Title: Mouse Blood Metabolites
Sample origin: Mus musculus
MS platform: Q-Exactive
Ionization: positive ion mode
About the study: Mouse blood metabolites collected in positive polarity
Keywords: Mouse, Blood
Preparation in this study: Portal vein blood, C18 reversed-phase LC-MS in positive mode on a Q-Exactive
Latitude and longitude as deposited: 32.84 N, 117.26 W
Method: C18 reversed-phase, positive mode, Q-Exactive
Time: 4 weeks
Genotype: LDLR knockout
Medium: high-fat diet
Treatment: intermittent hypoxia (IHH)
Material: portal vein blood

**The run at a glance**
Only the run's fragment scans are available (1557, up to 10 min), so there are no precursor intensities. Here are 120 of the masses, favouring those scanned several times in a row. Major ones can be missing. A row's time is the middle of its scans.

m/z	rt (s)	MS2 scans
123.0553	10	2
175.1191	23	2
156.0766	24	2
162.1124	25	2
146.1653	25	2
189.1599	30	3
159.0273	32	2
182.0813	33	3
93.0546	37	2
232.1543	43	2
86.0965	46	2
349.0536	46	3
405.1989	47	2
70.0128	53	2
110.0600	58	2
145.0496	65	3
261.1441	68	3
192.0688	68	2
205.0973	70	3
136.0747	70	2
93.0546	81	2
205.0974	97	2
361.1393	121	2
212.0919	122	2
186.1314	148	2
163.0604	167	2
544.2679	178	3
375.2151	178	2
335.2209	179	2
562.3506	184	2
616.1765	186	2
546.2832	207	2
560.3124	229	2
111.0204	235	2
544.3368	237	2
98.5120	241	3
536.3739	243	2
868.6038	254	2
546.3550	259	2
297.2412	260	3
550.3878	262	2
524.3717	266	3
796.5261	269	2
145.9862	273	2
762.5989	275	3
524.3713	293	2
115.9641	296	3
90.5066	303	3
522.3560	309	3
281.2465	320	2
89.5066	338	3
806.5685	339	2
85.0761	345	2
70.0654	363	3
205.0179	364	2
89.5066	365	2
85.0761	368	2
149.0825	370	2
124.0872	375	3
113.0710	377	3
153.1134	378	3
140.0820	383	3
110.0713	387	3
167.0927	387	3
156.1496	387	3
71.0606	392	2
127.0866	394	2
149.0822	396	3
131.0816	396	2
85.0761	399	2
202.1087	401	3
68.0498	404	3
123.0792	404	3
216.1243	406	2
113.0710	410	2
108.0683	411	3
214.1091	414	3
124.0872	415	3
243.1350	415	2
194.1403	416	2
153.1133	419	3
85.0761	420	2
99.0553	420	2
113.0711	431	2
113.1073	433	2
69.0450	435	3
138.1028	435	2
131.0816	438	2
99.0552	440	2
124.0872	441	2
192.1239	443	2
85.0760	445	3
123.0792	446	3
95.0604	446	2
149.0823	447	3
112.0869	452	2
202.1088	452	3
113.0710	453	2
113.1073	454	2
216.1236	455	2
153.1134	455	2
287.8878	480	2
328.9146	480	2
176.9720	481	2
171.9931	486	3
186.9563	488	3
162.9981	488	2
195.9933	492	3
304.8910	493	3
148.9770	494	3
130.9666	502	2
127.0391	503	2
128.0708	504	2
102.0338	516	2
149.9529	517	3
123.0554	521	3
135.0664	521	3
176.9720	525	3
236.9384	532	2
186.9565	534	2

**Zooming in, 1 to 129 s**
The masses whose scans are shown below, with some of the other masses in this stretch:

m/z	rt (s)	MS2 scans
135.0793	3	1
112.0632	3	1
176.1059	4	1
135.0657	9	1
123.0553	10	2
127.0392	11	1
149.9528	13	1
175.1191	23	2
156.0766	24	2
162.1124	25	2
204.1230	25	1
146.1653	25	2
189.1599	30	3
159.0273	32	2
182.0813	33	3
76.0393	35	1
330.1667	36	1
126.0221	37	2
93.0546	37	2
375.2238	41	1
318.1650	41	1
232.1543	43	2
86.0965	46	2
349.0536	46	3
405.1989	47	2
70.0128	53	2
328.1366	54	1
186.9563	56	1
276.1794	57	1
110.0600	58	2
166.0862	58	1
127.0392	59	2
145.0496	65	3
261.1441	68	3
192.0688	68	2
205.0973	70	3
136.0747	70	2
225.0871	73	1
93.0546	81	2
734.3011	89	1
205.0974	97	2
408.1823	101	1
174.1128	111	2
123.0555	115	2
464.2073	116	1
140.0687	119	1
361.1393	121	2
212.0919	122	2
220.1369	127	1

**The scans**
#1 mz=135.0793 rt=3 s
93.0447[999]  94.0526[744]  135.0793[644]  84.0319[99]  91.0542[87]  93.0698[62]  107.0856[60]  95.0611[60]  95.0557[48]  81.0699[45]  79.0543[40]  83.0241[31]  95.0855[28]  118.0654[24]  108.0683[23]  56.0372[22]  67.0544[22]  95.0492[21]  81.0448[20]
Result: Small ions: 107.0856 C8H11+, 95.0611 C5H7N2+, 93.0698 C7H9+, 93.0447 C5H5N2+, 91.0542 C7H7+.

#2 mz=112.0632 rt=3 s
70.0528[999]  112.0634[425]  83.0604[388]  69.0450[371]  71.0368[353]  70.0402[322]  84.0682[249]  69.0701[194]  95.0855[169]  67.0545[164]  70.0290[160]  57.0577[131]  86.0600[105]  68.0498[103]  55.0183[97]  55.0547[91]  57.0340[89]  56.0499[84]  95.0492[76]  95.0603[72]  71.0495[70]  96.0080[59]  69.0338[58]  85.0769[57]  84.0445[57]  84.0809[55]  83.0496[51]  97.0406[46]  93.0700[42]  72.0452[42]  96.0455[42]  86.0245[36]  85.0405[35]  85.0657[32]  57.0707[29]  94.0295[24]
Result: Mass differences fit CO to 84.0682, C2H2O to 70.0528. Small ions: 95.0603 C5H7N2+, 84.0445 C4H6NO+, 83.0604 C4H7N2+, 70.0290 C3H4NO+, 69.0450 C3H5N2+, 68.0498 C4H6N+, 67.0545 C5H7+, 57.0340 C3H5O+, 56.0499 C3H6N+, 55.0547 C4H7+, 55.0183 C3H3O+.

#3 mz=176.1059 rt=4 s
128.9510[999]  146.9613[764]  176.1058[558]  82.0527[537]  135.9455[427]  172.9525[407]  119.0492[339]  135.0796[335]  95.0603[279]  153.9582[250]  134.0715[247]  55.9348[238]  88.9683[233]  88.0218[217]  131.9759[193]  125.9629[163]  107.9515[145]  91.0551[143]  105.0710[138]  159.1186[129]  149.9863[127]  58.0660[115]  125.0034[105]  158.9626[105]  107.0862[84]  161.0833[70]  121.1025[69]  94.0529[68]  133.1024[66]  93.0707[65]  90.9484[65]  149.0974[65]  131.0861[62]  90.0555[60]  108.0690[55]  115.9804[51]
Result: Best ion formula, uncertain: C11H14NO+. The call may need more than this one scan. Some main peaks are unassigned, so the spectrum may be mixed.

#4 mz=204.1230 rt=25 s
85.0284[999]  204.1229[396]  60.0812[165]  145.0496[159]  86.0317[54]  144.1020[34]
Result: [M]+ of Acetylcarnitine (C9H18NO4); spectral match. CC(=O)OC(CC(=O)O)C[N+](C)(C)C In shorthand, CAR 2:0.
Peaks:
204.1229 = precursor
145.0496 = C6H9O4+ from *CC(CC(=O)O)OC(C)=O
144.1020 = C7H14NO2+ loss of C2H4O2
85.0284 = C4H5O2+ acylcarnitine marker
60.0812 = C3H10N+ protonated trimethylamine

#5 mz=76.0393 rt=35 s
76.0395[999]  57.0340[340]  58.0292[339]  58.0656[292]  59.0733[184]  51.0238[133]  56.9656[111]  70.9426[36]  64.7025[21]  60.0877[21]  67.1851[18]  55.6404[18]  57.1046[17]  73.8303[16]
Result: Composition C2H6NO2+; not identified further. Possibly formed in the source.

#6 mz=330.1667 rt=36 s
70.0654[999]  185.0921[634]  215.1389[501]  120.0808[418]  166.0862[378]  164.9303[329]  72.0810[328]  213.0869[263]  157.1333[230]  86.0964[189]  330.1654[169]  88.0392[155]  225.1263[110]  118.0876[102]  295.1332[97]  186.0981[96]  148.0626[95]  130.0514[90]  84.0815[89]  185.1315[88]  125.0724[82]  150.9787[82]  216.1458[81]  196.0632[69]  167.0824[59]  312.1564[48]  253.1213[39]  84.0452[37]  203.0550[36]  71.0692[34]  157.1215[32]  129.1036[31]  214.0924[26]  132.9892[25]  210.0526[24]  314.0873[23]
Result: C14H24N3O6+; most likely C14H23N3O6 as [M+H]+. No structure assigned. Confidence 0.95.
Chance of each structure for C14H23N3O6 [M+H]+:
Asp-Pro-Val, CC(C)C(NC(=O)C1CCCN1C(=O)C(N)CC(=O)O)C(=O)O: 0.26
Pro-Asp-Val, CC(C)C(NC(=O)C(CC(=O)O)NC(=O)C1CCCN1)C(=O)O: 0.06
not listed: 0.68
Peaks:
330.1654 = precursor
312.1564 = C14H22N3O5+ loss of H2O
215.1389 = C10H19N2O3+
213.0869 = C9H13N2O4+
185.0921 = C8H13N2O3+
167.0824 = C8H11N2O2+
166.0862 = C9H12NO2+
157.1333 = C8H17N2O+
120.0808 = C8H10N+
88.0392 = C3H6NO2+
86.0964 = C5H12N+
84.0815 = C5H10N+
72.0810 = C4H10N+
70.0654 = C4H8N+

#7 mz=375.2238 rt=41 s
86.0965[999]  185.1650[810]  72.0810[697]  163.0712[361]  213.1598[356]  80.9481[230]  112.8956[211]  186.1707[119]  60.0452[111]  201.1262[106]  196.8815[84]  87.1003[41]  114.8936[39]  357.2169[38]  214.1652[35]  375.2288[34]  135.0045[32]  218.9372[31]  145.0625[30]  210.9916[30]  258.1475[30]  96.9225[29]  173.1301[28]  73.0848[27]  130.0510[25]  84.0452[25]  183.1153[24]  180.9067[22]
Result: C16H31N4O6+; most likely C16H30N4O6 as [M+H]+. No structure assigned. Confidence 0.95. Class: Polypeptides.
Peaks:
213.1598 = C11H21N2O2+
185.1650 = C10H21N2O+
163.0712 = C5H11N2O4+
86.0965 = C5H12N+
72.0810 = C4H10N+
60.0452 = C2H6NO+

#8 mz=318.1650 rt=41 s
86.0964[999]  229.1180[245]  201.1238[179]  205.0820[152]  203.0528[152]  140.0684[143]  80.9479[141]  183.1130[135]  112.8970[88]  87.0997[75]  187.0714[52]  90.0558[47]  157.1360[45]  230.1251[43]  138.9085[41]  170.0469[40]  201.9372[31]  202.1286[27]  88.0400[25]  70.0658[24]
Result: Tentatively Ile-Asp-Ala, CCC(C)C(N)C(=O)NC(CC(=O)O)C(=O)NC(C)C(=O)O or a related isomer (C13H23N3O6, [M+H]+). Confidence 0.52. Class: Polypeptides.
Chance of each structure for C13H23N3O6 [M+H]+:
Ile-Asp-Ala, CCC(C)C(N)C(=O)NC(CC(=O)O)C(=O)NC(C)C(=O)O: 0.43
Leu-Asp-Ala, CC(C)CC(N)C(=O)NC(CC(=O)O)C(=O)NC(C)C(=O)O: 0.09
not listed: 0.48
Peaks:
229.1180 = C10H17N2O4+ loss of C3H7NO2
205.0820 = C7H13N2O5+
203.0528 = C6H9N3O5+•
201.1238 = C9H17N2O3+
187.0714 = C7H11N2O4+
183.1130 = C9H15N2O2+
90.0558 = C3H8NO2+
86.0964 = C5H12N+

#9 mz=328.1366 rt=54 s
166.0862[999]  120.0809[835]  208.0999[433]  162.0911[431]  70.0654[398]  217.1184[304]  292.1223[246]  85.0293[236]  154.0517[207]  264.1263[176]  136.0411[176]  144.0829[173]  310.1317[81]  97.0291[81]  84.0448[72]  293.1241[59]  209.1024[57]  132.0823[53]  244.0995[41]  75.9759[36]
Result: C15H22NO7+; most likely C15H21NO7 as [M+H]+. No structure assigned. Confidence 0.95.
Chance of each structure for C15H21NO7 [M+H]+:
O=C(O)C(Cc1ccccc1)NC1OC(CO)C(O)C(O)C1O (in silico): 0.18
O=CC(NC(Cc1ccccc1)C(=O)O)C(O)C(O)C(O)CO: 0.07
not listed: 0.75
Peaks:
166.0862 = C9H12NO2+
162.0911 = C10H12NO+
120.0809 = C8H10N+
97.0291 = C5H5O2+
85.0293 = C4H5O2+
84.0448 = C4H6NO+
70.0654 = C4H8N+

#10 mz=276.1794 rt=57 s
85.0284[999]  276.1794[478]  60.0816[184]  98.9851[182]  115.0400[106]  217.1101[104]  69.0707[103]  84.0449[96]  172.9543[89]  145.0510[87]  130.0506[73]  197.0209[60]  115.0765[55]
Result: Fragments are those of a acylcarnitine. Mass fits CAR 6:0;O, C13H25NO5, as [M+H]+. Only the carbons, unsaturation and extra oxygens of the chain are known.
Peaks:
276.1794 = precursor
130.0506 = C5H8NO3+
115.0765 = C6H11O2+
115.0400 = C5H7O3+
85.0284 = C4H5O2+
84.0449 = C4H6NO+
69.0707 = C5H9+
60.0816 = C3H10N+

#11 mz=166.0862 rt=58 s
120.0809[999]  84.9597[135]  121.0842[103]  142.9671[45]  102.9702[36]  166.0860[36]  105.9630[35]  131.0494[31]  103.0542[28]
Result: Composition C9H12NO2+; not identified further. Confidence 1.00. Class: Carboxylic acids and derivatives.
Peaks:
166.0860 = precursor
120.0809 = C8H10N+ loss of CH2O2

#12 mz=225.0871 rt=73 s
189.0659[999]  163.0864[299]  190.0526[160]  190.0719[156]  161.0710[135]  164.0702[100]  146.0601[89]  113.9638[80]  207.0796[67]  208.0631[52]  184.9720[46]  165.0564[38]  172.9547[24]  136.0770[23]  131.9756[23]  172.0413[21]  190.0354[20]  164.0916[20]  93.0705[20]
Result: C10H13N2O4+; most likely C10H12N2O4 as [M+H]+. No structure assigned. Confidence 0.96.
Peaks:
189.0659 = C10H9N2O2+ loss of 2 H2O
164.0702 = C9H10NO2+ loss of CH3NO2
163.0864 = C9H11N2O+ loss of CH2O3
161.0710 = C9H9N2O+ loss of CH2O2 + H2O
146.0601 = C9H8NO+ loss of CH5NO3

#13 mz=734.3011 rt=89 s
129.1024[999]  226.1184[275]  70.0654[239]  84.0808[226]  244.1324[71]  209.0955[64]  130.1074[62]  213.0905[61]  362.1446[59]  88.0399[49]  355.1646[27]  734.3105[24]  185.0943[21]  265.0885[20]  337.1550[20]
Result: Composition C29H48N7O13S+; not identified further. Confidence 0.95.
Peaks:
734.3105 = precursor
226.1184 = C10H16N3O3+
129.1024 = C6H13N2O+
88.0399 = C3H6NO2+
84.0808 = C5H10N+
70.0654 = C4H8N+

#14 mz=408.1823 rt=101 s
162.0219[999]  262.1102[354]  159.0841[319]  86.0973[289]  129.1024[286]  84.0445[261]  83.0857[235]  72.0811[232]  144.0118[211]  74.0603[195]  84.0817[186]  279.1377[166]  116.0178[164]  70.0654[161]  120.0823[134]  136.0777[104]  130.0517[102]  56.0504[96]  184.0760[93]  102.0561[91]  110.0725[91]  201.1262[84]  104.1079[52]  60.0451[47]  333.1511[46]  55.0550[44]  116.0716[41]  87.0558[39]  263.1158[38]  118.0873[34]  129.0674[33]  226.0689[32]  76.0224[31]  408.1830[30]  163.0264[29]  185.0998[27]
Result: C16H30N3O7S+; most likely C16H29N3O7S as [M+H]+. No structure assigned. Confidence 0.72.
Peaks:
408.1830 = precursor
279.1377 = C11H23N2O4S+
262.1102 = C11H20NO4S+
162.0219 = C5H8NO3S+
159.0841 = C8H15OS+
144.0118 = C5H6NO2S+
130.0517 = C8H6N2+•
129.1024 = C6H13N2O+
116.0716 = C5H10NO2+
104.1079 = C5H14NO+
102.0561 = C4H8NO2+
86.0973 = C5H12N+
84.0817 = C5H10N+
84.0445 = C4H6NO+
83.0857 = C6H11+
74.0603 = C3H8NO+
72.0811 = C4H10N+
70.0654 = C4H8N+
60.0451 = C2H6NO+
56.0504 = C3H6N+
55.0550 = C4H7+

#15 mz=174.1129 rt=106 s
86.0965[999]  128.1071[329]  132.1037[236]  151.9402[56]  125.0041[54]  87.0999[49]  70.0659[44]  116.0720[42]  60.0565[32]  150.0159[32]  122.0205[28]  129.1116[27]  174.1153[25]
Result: C8H16NO3+; most likely C8H15NO3 as [M+H]+. No structure assigned. Confidence 0.97.
Chance of each structure for C8H15NO3 [M+H]+:
N-acetyl-l-leucine, CC(=O)NC(CC(C)C)C(=O)O: 0.19
N-Acetyl-allo-isoleucine, CCC(C)C(NC(C)=O)C(=O)O: 0.12
N-acetyl-d-norleucine, CCCCC(NC(C)=O)C(=O)O: 0.10
not listed: 0.59
Peaks:
128.1071 = C7H14NO+ loss of CH2O2
86.0965 = C5H12N+ loss of C3H4O3
70.0659 = C4H8N+

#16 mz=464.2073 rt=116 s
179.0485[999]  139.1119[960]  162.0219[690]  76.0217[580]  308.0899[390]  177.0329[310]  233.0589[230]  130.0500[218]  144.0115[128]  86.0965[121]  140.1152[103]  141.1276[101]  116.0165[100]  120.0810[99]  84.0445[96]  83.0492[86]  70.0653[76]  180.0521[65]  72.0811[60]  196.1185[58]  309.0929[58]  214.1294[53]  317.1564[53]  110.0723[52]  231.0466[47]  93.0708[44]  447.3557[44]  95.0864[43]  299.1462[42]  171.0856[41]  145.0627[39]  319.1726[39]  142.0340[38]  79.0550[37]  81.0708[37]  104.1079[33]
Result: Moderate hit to 4-hydroxynonenal glutathione, CCCCCC(O)C(CC=O)SCC(NC(=O)CCC(N)C(=O)O)C(=O)NCC(=O)O; C19H33N3O8S as [M+H]+. The formula is firmer than the structure. Compound class: Organic acids and derivatives / Carboxylic acids and derivatives.
Peaks:
308.0899 = C10H18N3O6S+
196.1185 = C7H18NO5+
162.0219 = C5H8NO3S+
139.1119 = C9H15O+
130.0500 = C5H8NO3+
116.0165 = C4H6NOS+
86.0965 = C5H12N+
84.0445 = C4H6NO+
83.0492 = C5H7O+
76.0217 = C2H6NS+

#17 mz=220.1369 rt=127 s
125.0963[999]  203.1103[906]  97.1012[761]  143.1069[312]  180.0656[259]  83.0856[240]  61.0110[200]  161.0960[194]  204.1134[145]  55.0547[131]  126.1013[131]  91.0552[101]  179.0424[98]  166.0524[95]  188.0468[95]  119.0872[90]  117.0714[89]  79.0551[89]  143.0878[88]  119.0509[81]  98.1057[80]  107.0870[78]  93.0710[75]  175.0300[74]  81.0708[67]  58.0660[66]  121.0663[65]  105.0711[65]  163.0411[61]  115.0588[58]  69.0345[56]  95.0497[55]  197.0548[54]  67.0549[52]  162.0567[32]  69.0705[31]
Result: Composition C10H22NO2S+; not identified further. Confidence 0.96.
Peaks:
203.1103 = C10H19O2S+ loss of NH3
143.1069 = C8H15O2+ loss of C2H7NS
143.0878 = C8H15S+ loss of C2H7NO2
125.0963 = C8H13O+
115.0588 = C6H11S+
105.0711 = C8H9+
97.1012 = C7H13+
95.0497 = C6H7O+
93.0710 = C7H9+
91.0552 = C7H7+
83.0856 = C6H11+
81.0708 = C6H9+
79.0551 = C6H7+
69.0345 = C4H5O+
67.0549 = C5H7+
61.0110 = C2H5S+
58.0660 = C3H8N+
55.0547 = C4H7+

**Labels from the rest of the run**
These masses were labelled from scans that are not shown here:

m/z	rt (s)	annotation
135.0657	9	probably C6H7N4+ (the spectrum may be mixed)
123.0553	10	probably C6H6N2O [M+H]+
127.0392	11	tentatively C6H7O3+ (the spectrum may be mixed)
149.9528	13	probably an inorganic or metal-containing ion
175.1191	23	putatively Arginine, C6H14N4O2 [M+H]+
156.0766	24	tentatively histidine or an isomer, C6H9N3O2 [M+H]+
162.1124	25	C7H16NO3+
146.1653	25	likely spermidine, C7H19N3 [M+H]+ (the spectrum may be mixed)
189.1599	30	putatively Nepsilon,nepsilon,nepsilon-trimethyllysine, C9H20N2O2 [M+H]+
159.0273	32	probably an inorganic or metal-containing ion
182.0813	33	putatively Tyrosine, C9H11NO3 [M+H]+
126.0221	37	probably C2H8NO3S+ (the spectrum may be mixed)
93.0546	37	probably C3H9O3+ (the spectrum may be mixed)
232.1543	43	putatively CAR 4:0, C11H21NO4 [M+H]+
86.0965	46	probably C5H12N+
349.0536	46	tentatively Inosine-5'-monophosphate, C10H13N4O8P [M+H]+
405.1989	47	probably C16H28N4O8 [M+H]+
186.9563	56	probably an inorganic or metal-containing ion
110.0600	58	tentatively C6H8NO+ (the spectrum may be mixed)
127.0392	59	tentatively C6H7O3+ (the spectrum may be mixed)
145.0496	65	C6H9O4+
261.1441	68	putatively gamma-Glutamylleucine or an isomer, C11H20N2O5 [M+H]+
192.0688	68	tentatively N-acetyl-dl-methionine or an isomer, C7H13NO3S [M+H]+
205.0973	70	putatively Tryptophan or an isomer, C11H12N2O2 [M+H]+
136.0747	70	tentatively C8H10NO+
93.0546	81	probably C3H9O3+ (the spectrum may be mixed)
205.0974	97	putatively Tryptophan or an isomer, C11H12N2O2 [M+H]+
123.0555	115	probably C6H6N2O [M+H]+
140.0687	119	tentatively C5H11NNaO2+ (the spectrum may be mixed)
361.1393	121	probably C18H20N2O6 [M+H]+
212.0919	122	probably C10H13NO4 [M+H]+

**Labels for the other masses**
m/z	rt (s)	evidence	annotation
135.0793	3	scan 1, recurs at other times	no label (perhaps background, or a peak's tail)
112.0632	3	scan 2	no label
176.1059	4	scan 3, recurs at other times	tentatively C11H14NO+ (the spectrum may be mixed) (perhaps background, or a peak's tail)
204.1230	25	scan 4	putatively Acetylcarnitine, C9H18NO4 [M]+
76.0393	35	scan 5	probably C2H6NO2+
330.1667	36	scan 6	probably C14H23N3O6 [M+H]+
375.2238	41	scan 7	probably C16H30N4O6 [M+H]+
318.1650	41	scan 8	tentatively Ile-Asp-Ala or an isomer, C13H23N3O6 [M+H]+
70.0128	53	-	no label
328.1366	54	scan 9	probably C15H21NO7 [M+H]+
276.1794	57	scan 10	CAR 6:0;O, C13H25NO5 [M+H]+
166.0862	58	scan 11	C9H12NO2+
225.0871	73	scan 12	probably C10H12N2O4 [M+H]+
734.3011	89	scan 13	C29H48N7O13S+
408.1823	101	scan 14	probably C16H29N3O7S [M+H]+
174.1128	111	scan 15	probably C8H15NO3 [M+H]+
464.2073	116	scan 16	tentatively 4-hydroxynonenal glutathione or an isomer, C19H33N3O8S [M+H]+
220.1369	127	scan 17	C10H22NO2S+